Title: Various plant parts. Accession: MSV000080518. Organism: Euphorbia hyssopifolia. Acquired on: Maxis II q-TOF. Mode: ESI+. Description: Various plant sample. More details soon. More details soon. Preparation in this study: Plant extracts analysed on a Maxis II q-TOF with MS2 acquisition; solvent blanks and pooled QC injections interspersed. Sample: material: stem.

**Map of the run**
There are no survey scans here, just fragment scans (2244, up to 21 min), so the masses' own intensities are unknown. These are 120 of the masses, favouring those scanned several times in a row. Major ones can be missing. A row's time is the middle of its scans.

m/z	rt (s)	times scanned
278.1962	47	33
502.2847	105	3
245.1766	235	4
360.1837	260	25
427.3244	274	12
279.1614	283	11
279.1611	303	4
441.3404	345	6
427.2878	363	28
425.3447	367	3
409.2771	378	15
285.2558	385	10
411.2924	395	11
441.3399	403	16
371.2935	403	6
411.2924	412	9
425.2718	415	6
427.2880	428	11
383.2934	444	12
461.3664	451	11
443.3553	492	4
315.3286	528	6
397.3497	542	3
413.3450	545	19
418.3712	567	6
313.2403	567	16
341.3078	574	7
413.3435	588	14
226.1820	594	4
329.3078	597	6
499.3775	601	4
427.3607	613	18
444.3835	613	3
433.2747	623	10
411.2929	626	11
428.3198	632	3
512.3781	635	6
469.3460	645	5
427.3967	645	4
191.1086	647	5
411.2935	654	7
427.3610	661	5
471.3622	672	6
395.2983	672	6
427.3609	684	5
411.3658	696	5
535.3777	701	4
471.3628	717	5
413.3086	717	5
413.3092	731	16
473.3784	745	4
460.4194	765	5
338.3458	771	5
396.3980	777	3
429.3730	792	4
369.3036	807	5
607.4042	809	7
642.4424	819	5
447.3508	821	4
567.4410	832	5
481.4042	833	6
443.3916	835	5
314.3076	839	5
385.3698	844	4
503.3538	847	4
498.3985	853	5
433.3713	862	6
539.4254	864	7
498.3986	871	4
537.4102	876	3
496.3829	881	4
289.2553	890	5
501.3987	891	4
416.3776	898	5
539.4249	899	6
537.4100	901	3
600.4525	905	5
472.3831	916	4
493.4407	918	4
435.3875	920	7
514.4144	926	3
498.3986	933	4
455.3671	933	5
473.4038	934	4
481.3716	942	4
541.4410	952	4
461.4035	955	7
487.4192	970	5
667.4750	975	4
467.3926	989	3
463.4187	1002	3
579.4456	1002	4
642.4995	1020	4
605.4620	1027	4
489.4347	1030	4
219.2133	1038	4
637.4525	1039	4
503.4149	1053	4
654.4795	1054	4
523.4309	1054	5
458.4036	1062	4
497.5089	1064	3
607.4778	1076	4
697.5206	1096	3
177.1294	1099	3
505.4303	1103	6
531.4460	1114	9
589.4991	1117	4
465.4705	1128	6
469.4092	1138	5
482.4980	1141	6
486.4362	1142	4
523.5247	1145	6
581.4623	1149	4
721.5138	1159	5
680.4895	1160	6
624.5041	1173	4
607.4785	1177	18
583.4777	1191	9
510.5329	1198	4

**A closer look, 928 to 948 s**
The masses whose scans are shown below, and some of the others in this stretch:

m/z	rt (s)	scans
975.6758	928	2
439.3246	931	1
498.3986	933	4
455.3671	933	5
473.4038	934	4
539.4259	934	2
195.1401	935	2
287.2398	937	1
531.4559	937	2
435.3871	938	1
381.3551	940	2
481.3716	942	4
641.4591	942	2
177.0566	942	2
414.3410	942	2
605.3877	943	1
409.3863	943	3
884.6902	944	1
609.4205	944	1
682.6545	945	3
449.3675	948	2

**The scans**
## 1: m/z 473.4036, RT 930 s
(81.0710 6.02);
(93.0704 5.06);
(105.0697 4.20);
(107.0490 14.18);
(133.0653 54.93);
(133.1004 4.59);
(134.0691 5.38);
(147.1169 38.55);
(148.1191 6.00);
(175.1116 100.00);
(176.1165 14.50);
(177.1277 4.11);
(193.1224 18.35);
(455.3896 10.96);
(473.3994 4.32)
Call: Composition C31H53O3+; not identified further. Confidence 0.99.
Peak formulas, by exact mass:
473.3994 = C31H53O3+ precursor
455.3896 = C31H51O2+ (loss of H2O)
193.1224 = C12H17O2+
177.1277 = C12H17O+
175.1116 = C12H15O+
133.1004 = C10H13+
133.0653 = C9H9O+
107.0490 = C7H7O+
105.0697 = C8H9+
93.0704 = C7H9+
81.0710 = C6H9+

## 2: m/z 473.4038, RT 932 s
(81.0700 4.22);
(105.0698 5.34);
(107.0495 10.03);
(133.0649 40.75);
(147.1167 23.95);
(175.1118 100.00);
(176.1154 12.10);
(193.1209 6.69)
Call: Composition C31H53O3+; not identified further. Confidence 0.99.
Peak formulas, by exact mass:
175.1118 = C12H15O+
133.0649 = C9H9O+
107.0495 = C7H7O+
105.0698 = C8H9+
81.0700 = C6H9+

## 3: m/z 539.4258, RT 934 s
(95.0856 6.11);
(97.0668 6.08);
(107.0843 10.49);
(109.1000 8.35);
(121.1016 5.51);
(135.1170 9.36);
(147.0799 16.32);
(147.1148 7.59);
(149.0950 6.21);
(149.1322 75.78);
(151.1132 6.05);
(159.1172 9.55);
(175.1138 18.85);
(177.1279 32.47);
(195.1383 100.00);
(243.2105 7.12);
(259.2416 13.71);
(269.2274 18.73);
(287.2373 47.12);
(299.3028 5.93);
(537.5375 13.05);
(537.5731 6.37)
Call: By mass alone: 159.1172 C12H15+, 135.1170 C10H15+, 95.0856 C7H11+. No formula scored well. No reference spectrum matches.

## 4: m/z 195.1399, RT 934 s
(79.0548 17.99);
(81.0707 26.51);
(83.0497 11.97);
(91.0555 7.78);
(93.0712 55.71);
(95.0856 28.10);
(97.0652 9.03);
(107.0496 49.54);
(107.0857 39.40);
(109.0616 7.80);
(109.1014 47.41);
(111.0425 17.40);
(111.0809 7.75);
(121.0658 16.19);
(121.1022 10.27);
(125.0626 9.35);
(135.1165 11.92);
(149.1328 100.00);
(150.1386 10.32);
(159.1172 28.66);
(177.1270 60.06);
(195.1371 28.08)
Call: Composition C12H19O2+; not identified further. Confidence 1.00.
Peak formulas, by exact mass:
195.1371 = C12H19O2+ precursor
177.1270 = C12H17O+ (loss of H2O)
159.1172 = C12H15+ (loss of 2 H2O)
135.1165 = C10H15+ (loss of C2H4O2)
121.0658 = C8H9O+ (loss of C4H10O)
111.0809 = C7H11O+ (loss of C5H8O)
109.1014 = C8H13+ (loss of C4H6O2)
107.0857 = C8H11+ (loss of C4H8O2)
107.0496 = C7H7O+ (loss of C5H12O)
97.0652 = C6H9O+ (loss of C6H10O)
95.0856 = C7H11+
83.0497 = C5H7O+
81.0707 = C6H9+
79.0548 = C6H7+

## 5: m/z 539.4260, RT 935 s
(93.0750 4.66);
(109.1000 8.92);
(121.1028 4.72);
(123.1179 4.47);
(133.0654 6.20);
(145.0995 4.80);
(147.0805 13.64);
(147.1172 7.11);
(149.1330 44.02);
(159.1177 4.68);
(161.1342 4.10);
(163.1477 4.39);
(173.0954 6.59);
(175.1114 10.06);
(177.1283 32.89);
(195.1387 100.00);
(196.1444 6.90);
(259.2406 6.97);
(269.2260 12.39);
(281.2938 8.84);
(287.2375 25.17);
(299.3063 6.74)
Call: Tentative formulas, best first: C34H55N2O3+ 0.52. Top candidate: [M+H]+ of C34H54N2O3. Assuming C34H55N2O3+: peaks explained: 299.3063 C18H39N2O+, 287.2375 C20H31O+, 269.2260 C20H29+, 195.1387 C12H19O2+, 177.1283 C12H17O+, 175.1114 C12H15O+, 173.0954 C12H13O+, 163.1477 C12H19+, 159.1177 C12H15+, 147.0805 C10H11O+, 133.0654 C9H9O+, 123.1179 C9H15+. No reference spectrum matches.

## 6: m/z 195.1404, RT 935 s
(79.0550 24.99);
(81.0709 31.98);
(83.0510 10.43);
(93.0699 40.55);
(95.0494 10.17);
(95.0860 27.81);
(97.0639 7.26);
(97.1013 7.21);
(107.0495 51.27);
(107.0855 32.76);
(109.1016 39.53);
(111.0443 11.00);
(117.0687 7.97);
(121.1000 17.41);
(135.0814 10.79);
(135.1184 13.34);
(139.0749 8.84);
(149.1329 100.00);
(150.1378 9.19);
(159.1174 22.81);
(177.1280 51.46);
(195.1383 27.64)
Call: Likely formula C12H18O2 ([M+H]+, ion C12H19O2+). Confidence 0.88.
Peak formulas, by exact mass:
195.1383 = C12H19O2+ precursor
177.1280 = C12H17O+ (loss of H2O)
159.1174 = C12H15+ (loss of 2 H2O)
139.0749 = C8H11O2+ (loss of C4H8)
135.0814 = C9H11O+ (loss of C3H8O)
111.0443 = C6H7O2+ (loss of C6H12)
109.1016 = C8H13+ (loss of C4H6O2)
107.0855 = C8H11+ (loss of C4H8O2)
107.0495 = C7H7O+ (loss of C5H12O)
97.1013 = C7H13+ (loss of C5H6O2)
95.0860 = C7H11+
95.0494 = C6H7O+
93.0699 = C7H9+
81.0709 = C6H9+
79.0550 = C6H7+

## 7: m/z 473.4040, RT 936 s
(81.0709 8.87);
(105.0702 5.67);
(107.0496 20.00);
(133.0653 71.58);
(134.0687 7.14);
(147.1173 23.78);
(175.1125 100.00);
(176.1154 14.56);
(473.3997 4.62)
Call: Composition C31H53O3+; not identified further. Confidence 0.99.
Peak formulas, by exact mass:
473.3997 = C31H53O3+ precursor
175.1125 = C12H15O+
133.0653 = C9H9O+
107.0496 = C7H7O+
105.0702 = C8H9+
81.0709 = C6H9+

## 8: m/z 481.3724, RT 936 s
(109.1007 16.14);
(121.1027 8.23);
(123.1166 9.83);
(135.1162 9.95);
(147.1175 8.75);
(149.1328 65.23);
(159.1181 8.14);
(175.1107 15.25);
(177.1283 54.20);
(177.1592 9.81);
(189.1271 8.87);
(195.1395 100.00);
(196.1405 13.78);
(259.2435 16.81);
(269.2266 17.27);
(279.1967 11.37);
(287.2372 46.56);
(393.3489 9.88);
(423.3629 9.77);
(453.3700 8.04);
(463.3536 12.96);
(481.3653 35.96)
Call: Ion formula probably C32H49O3+. Confidence 0.86.
Peak formulas, by exact mass:
481.3653 = C32H49O3+ precursor
423.3629 = C30H47O+ (loss of C2H2O2)
287.2372 = C20H31O+
279.1967 = C17H27O3+
269.2266 = C20H29+
259.2435 = C19H31+
189.1271 = C13H17O+
177.1283 = C12H17O+
135.1162 = C10H15+
123.1166 = C9H15+
109.1007 = C8H13+

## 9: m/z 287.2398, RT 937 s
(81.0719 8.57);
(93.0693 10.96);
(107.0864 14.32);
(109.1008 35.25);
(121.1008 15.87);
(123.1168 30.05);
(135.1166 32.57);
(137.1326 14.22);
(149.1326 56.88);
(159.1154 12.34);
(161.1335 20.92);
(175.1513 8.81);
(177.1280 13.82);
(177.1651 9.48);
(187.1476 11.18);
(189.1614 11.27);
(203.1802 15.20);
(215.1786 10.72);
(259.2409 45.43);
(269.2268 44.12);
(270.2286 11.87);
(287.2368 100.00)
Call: Composition C20H31O+; not identified further. Confidence 1.00.
Peak formulas, by exact mass:
287.2368 = C20H31O+ precursor
269.2268 = C20H29+ (loss of H2O)
203.1802 = C15H23+ (loss of C5H8O)
187.1476 = C14H19+
177.1280 = C12H17O+
161.1335 = C12H17+
137.1326 = C10H17+
135.1166 = C10H15+
123.1168 = C9H15+
109.1008 = C8H13+
107.0864 = C8H11+
93.0693 = C7H9+

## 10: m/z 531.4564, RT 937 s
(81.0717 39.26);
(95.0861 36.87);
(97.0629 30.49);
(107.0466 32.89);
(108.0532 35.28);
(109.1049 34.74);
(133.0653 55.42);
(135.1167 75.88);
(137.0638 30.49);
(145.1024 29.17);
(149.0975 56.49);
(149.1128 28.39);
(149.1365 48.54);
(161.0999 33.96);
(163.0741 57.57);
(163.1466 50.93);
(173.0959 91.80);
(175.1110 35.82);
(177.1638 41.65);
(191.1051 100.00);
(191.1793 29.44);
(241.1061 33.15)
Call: By mass alone: 135.1167 C10H15+, 95.0861 C7H11+. No formula scored well. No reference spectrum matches.

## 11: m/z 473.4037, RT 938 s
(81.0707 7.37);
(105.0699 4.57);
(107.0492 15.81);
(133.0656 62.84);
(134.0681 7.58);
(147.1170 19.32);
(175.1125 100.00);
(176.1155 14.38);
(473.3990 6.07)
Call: Composition C31H53O3+; not identified further. Confidence 0.99.
Peak formulas, by exact mass:
473.3990 = C31H53O3+ precursor
175.1125 = C12H15O+
133.0656 = C9H9O+
107.0492 = C7H7O+
105.0699 = C8H9+
81.0707 = C6H9+

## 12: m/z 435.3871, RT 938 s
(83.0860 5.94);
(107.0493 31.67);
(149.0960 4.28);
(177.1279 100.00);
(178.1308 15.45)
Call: Best formula C28H50O3 as [M+H]+; not identified further.
Peak formulas, by exact mass:
177.1279 = C12H17O+
149.0960 = C10H13O+
107.0493 = C7H7O+
83.0860 = C6H11+

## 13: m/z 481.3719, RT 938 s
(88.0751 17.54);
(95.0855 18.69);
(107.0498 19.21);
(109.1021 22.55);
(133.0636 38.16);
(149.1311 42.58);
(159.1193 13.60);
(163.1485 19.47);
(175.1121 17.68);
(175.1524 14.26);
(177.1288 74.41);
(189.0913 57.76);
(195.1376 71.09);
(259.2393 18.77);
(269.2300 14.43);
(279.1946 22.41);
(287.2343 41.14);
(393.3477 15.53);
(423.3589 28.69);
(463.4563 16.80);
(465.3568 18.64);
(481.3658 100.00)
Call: By mass alone: 163.1485 C12H19+, 109.1021 C8H13+, 107.0498 C7H7O+, 95.0855 C7H11+, 88.0751 C4H10NO+. No formula scored well. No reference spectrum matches.

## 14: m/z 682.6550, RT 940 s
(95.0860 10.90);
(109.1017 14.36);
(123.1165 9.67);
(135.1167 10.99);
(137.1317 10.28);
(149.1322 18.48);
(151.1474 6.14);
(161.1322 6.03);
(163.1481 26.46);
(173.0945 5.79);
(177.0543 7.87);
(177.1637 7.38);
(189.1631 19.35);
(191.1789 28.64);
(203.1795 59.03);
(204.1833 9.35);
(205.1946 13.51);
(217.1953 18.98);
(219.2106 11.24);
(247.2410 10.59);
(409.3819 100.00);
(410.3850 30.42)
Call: Likely formula C46H80O2 ([M+NH4]+, ion C46H84NO2+). Confidence 0.91.
Peak formulas, by exact mass:
409.3819 = C30H49+
219.2106 = C16H27+
217.1953 = C16H25+
205.1946 = C15H25+
203.1795 = C15H23+
191.1789 = C14H23+
189.1631 = C14H21+
177.1637 = C13H21+
163.1481 = C12H19+
161.1322 = C12H17+
151.1474 = C11H19+
137.1317 = C10H17+
135.1167 = C10H15+
123.1165 = C9H15+
109.1017 = C8H13+
95.0860 = C7H11+

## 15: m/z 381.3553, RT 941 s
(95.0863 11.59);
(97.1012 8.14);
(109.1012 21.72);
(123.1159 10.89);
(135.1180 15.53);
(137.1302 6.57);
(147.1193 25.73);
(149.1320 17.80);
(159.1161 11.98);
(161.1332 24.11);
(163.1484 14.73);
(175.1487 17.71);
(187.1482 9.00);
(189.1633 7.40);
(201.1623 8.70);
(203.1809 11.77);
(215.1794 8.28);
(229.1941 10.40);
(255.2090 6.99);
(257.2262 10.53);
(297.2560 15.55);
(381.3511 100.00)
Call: Composition C28H45+; not identified further. Confidence 1.00.
Peak formulas, by exact mass:
381.3511 = C28H45+ precursor
257.2262 = C19H29+
215.1794 = C16H23+
189.1633 = C14H21+
187.1482 = C14H19+
175.1487 = C13H19+
163.1484 = C12H19+
161.1332 = C12H17+
159.1161 = C12H15+
135.1180 = C10H15+
109.1012 = C8H13+
97.1012 = C7H13+
95.0863 = C7H11+
Structure candidates, most likely first:
24-Methylenecholesterol, C=C(CCC(C)C1CCC2C3CC=C4CC(O)CCC4(C)C3CCC12C)C(C)C as [M+H-H2O]+ (0.07)
CC(CC1=CCCCC1)C1CCC2C3CC=C4CCCCC4(C)C3CCC12C as [M+H]+ (0.04)
CC(C=CC(C)C(C)C)=C1CCC2C3CC=C4CCCCC4(C)C3CCC12C as [M+H]+ (0.03)
CCC(C)(O)CCCC(C)C1CCC2C3CC=C4CC(O)CCC4(C)C3CCC12C as [M+H-2H2O]+ (0.03)
none of these (0.83)

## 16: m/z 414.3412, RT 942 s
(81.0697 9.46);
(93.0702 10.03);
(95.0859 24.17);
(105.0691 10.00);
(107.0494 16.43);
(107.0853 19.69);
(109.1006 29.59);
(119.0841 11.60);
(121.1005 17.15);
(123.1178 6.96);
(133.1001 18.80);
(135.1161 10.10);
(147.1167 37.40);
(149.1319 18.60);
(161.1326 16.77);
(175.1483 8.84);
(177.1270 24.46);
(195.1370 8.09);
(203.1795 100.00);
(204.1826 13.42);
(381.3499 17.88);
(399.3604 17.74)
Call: Likely formula C27H40O2 ([M+NH4]+, ion C27H44NO2+). Confidence 0.92.
Peak formulas, by exact mass:
203.1795 = C15H23+
177.1270 = C12H17O+
175.1483 = C13H19+
161.1326 = C12H17+
135.1161 = C10H15+
123.1178 = C9H15+
109.1006 = C8H13+
107.0853 = C8H11+
107.0494 = C7H7O+
105.0691 = C8H9+
95.0859 = C7H11+
93.0702 = C7H9+
81.0697 = C6H9+

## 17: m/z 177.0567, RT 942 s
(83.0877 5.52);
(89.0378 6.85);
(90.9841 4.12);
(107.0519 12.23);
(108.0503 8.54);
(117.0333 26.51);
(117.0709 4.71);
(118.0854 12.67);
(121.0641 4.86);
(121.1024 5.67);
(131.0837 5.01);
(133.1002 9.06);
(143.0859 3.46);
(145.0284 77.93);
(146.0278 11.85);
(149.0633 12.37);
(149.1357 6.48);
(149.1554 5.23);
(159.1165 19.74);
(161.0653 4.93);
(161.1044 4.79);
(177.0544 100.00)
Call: Likely formula C10H8O3 ([M+H]+, ion C10H9O3+). Confidence 0.90.
Peak formulas, by exact mass:
177.0544 = C10H9O3+ precursor
145.0284 = C9H5O2+ (loss of CH4O)
121.0641 = C8H9O+ (loss of C2O2)
117.0333 = C8H5O+ (loss of C2H4O2)
89.0378 = C7H5+ (loss of C3H4O3)

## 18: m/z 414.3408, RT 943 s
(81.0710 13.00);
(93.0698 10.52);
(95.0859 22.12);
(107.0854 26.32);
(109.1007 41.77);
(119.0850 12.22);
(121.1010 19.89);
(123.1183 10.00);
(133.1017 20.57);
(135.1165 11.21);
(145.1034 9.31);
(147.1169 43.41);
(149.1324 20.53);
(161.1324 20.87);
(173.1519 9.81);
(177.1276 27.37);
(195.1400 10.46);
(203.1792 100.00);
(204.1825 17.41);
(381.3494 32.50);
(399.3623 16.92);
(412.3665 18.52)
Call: Likely formula C27H40O2 ([M+NH4]+, ion C27H44NO2+). Confidence 0.91.
Peak formulas, by exact mass:
203.1792 = C15H23+
177.1276 = C12H17O+
161.1324 = C12H17+
135.1165 = C10H15+
133.1017 = C10H13+
119.0850 = C9H11+
109.1007 = C8H13+
107.0854 = C8H11+
95.0859 = C7H11+
93.0698 = C7H9+

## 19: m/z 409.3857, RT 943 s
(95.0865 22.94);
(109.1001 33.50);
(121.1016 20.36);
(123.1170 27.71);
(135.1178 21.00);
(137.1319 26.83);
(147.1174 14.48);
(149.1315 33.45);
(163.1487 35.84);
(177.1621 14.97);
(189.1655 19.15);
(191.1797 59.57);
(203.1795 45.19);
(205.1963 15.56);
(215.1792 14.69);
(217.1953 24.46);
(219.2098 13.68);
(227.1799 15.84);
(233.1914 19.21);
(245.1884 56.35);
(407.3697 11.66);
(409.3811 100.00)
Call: Composition C30H49+; not identified further. Confidence 1.00.
Peak formulas, by exact mass:
409.3811 = C30H49+ precursor
227.1799 = C17H23+
217.1953 = C16H25+
215.1792 = C16H23+
205.1963 = C15H25+
203.1795 = C15H23+
191.1797 = C14H23+
163.1487 = C12H19+
137.1319 = C10H17+
135.1178 = C10H15+
123.1170 = C9H15+
95.0865 = C7H11+
Structure candidates, most likely first:
beta-amyrin, CC1(C)CCC2(C)CCC3(C)C(=CCC4C5(C)CCC(O)C(C)(C)C5CCC43C)C2C1 as [M+H-H2O]+ (0.07)
Dammarenediol II, CC(C)=CCCC(C)(O)C1CCC2(C)C1CCC1C3(C)CCC(O)C(C)(C)C3CCC12C as [M+H-2H2O]+ (0.06)
none of these (0.87)

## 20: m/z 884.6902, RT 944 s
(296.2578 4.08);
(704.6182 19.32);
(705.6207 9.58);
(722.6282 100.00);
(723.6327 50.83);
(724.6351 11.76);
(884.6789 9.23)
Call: Losses from the precursor: C6H10O5 to 722.6282, C6H12O6 to 704.6182. No formula scored well. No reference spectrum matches.

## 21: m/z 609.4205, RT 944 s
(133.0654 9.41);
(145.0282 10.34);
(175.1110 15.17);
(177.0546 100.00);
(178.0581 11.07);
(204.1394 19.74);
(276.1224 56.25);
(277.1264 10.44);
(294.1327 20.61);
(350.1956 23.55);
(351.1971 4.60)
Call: Composition C38H57O6+; not identified further. A better scan would help confirm this. Much of the strong signal is not assigned to this ion.

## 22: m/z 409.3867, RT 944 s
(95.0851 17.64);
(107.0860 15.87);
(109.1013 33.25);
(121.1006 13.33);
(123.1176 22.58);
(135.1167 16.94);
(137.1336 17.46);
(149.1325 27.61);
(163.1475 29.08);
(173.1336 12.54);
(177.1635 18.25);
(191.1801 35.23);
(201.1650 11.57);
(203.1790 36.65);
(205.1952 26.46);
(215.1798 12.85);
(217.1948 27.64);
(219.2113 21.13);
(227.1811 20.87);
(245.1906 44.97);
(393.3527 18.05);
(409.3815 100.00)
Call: Composition C30H49+; not identified further. Confidence 1.00.
Peak formulas, by exact mass:
409.3815 = C30H49+ precursor
393.3527 = C29H45+ (loss of CH4)
219.2113 = C16H27+
217.1948 = C16H25+
215.1798 = C16H23+
205.1952 = C15H25+
203.1790 = C15H23+
201.1650 = C15H21+
191.1801 = C14H23+
177.1635 = C13H21+
173.1336 = C13H17+
163.1475 = C12H19+
137.1336 = C10H17+
135.1167 = C10H15+
123.1176 = C9H15+
109.1013 = C8H13+
107.0860 = C8H11+
95.0851 = C7H11+

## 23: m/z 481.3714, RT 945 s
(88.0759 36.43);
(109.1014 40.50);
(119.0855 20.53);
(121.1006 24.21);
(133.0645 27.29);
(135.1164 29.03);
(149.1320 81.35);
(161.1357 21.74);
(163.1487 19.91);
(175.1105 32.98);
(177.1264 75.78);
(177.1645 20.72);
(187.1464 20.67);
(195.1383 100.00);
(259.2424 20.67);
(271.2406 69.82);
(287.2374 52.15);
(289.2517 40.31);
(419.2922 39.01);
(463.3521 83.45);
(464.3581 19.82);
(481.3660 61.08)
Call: Ion formula probably C32H49O3+.

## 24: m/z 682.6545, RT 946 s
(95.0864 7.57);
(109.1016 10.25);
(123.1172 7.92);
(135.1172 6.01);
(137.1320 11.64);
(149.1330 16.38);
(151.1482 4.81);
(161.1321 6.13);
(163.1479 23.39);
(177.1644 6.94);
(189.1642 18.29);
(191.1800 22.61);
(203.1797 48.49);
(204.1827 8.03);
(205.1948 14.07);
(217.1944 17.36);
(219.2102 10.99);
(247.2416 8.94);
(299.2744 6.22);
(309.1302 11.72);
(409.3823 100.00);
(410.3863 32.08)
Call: Likely formula C46H80O2 ([M+NH4]+, ion C46H84NO2+). Confidence 0.92.
Peak formulas, by exact mass:
409.3823 = C30H49+
299.2744 = C22H35+
247.2416 = C18H31+
219.2102 = C16H27+
217.1944 = C16H25+
205.1948 = C15H25+
203.1797 = C15H23+
191.1800 = C14H23+
189.1642 = C14H21+
177.1644 = C13H21+
163.1479 = C12H19+
161.1321 = C12H17+
151.1482 = C11H19+
137.1320 = C10H17+
135.1172 = C10H15+
123.1172 = C9H15+
109.1016 = C8H13+
95.0864 = C7H11+

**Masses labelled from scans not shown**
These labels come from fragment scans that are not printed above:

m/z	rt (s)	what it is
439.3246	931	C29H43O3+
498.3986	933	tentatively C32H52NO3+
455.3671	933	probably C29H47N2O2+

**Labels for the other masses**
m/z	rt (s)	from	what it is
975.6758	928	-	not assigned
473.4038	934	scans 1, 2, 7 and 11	C31H53O3+
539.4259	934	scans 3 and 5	not assigned
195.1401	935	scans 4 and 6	probably C12H18O2 [M+H]+
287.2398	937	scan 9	C20H31O+
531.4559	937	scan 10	not assigned
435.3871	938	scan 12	probably C28H50O3 [M+H]+
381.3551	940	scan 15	C28H45+
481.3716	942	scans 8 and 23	tentatively C32H49O3+
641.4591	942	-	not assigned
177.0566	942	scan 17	probably C10H8O3 [M+H]+
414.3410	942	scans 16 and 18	probably C27H40O2 [M+NH4]+
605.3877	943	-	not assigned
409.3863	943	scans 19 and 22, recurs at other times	C30H49+ (perhaps background, or a peak's tail)
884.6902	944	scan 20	not assigned
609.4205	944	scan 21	probably C38H57O6+ (the spectrum may be mixed)
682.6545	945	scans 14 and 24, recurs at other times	probably C46H80O2 [M+NH4]+ (perhaps background, or a peak's tail)
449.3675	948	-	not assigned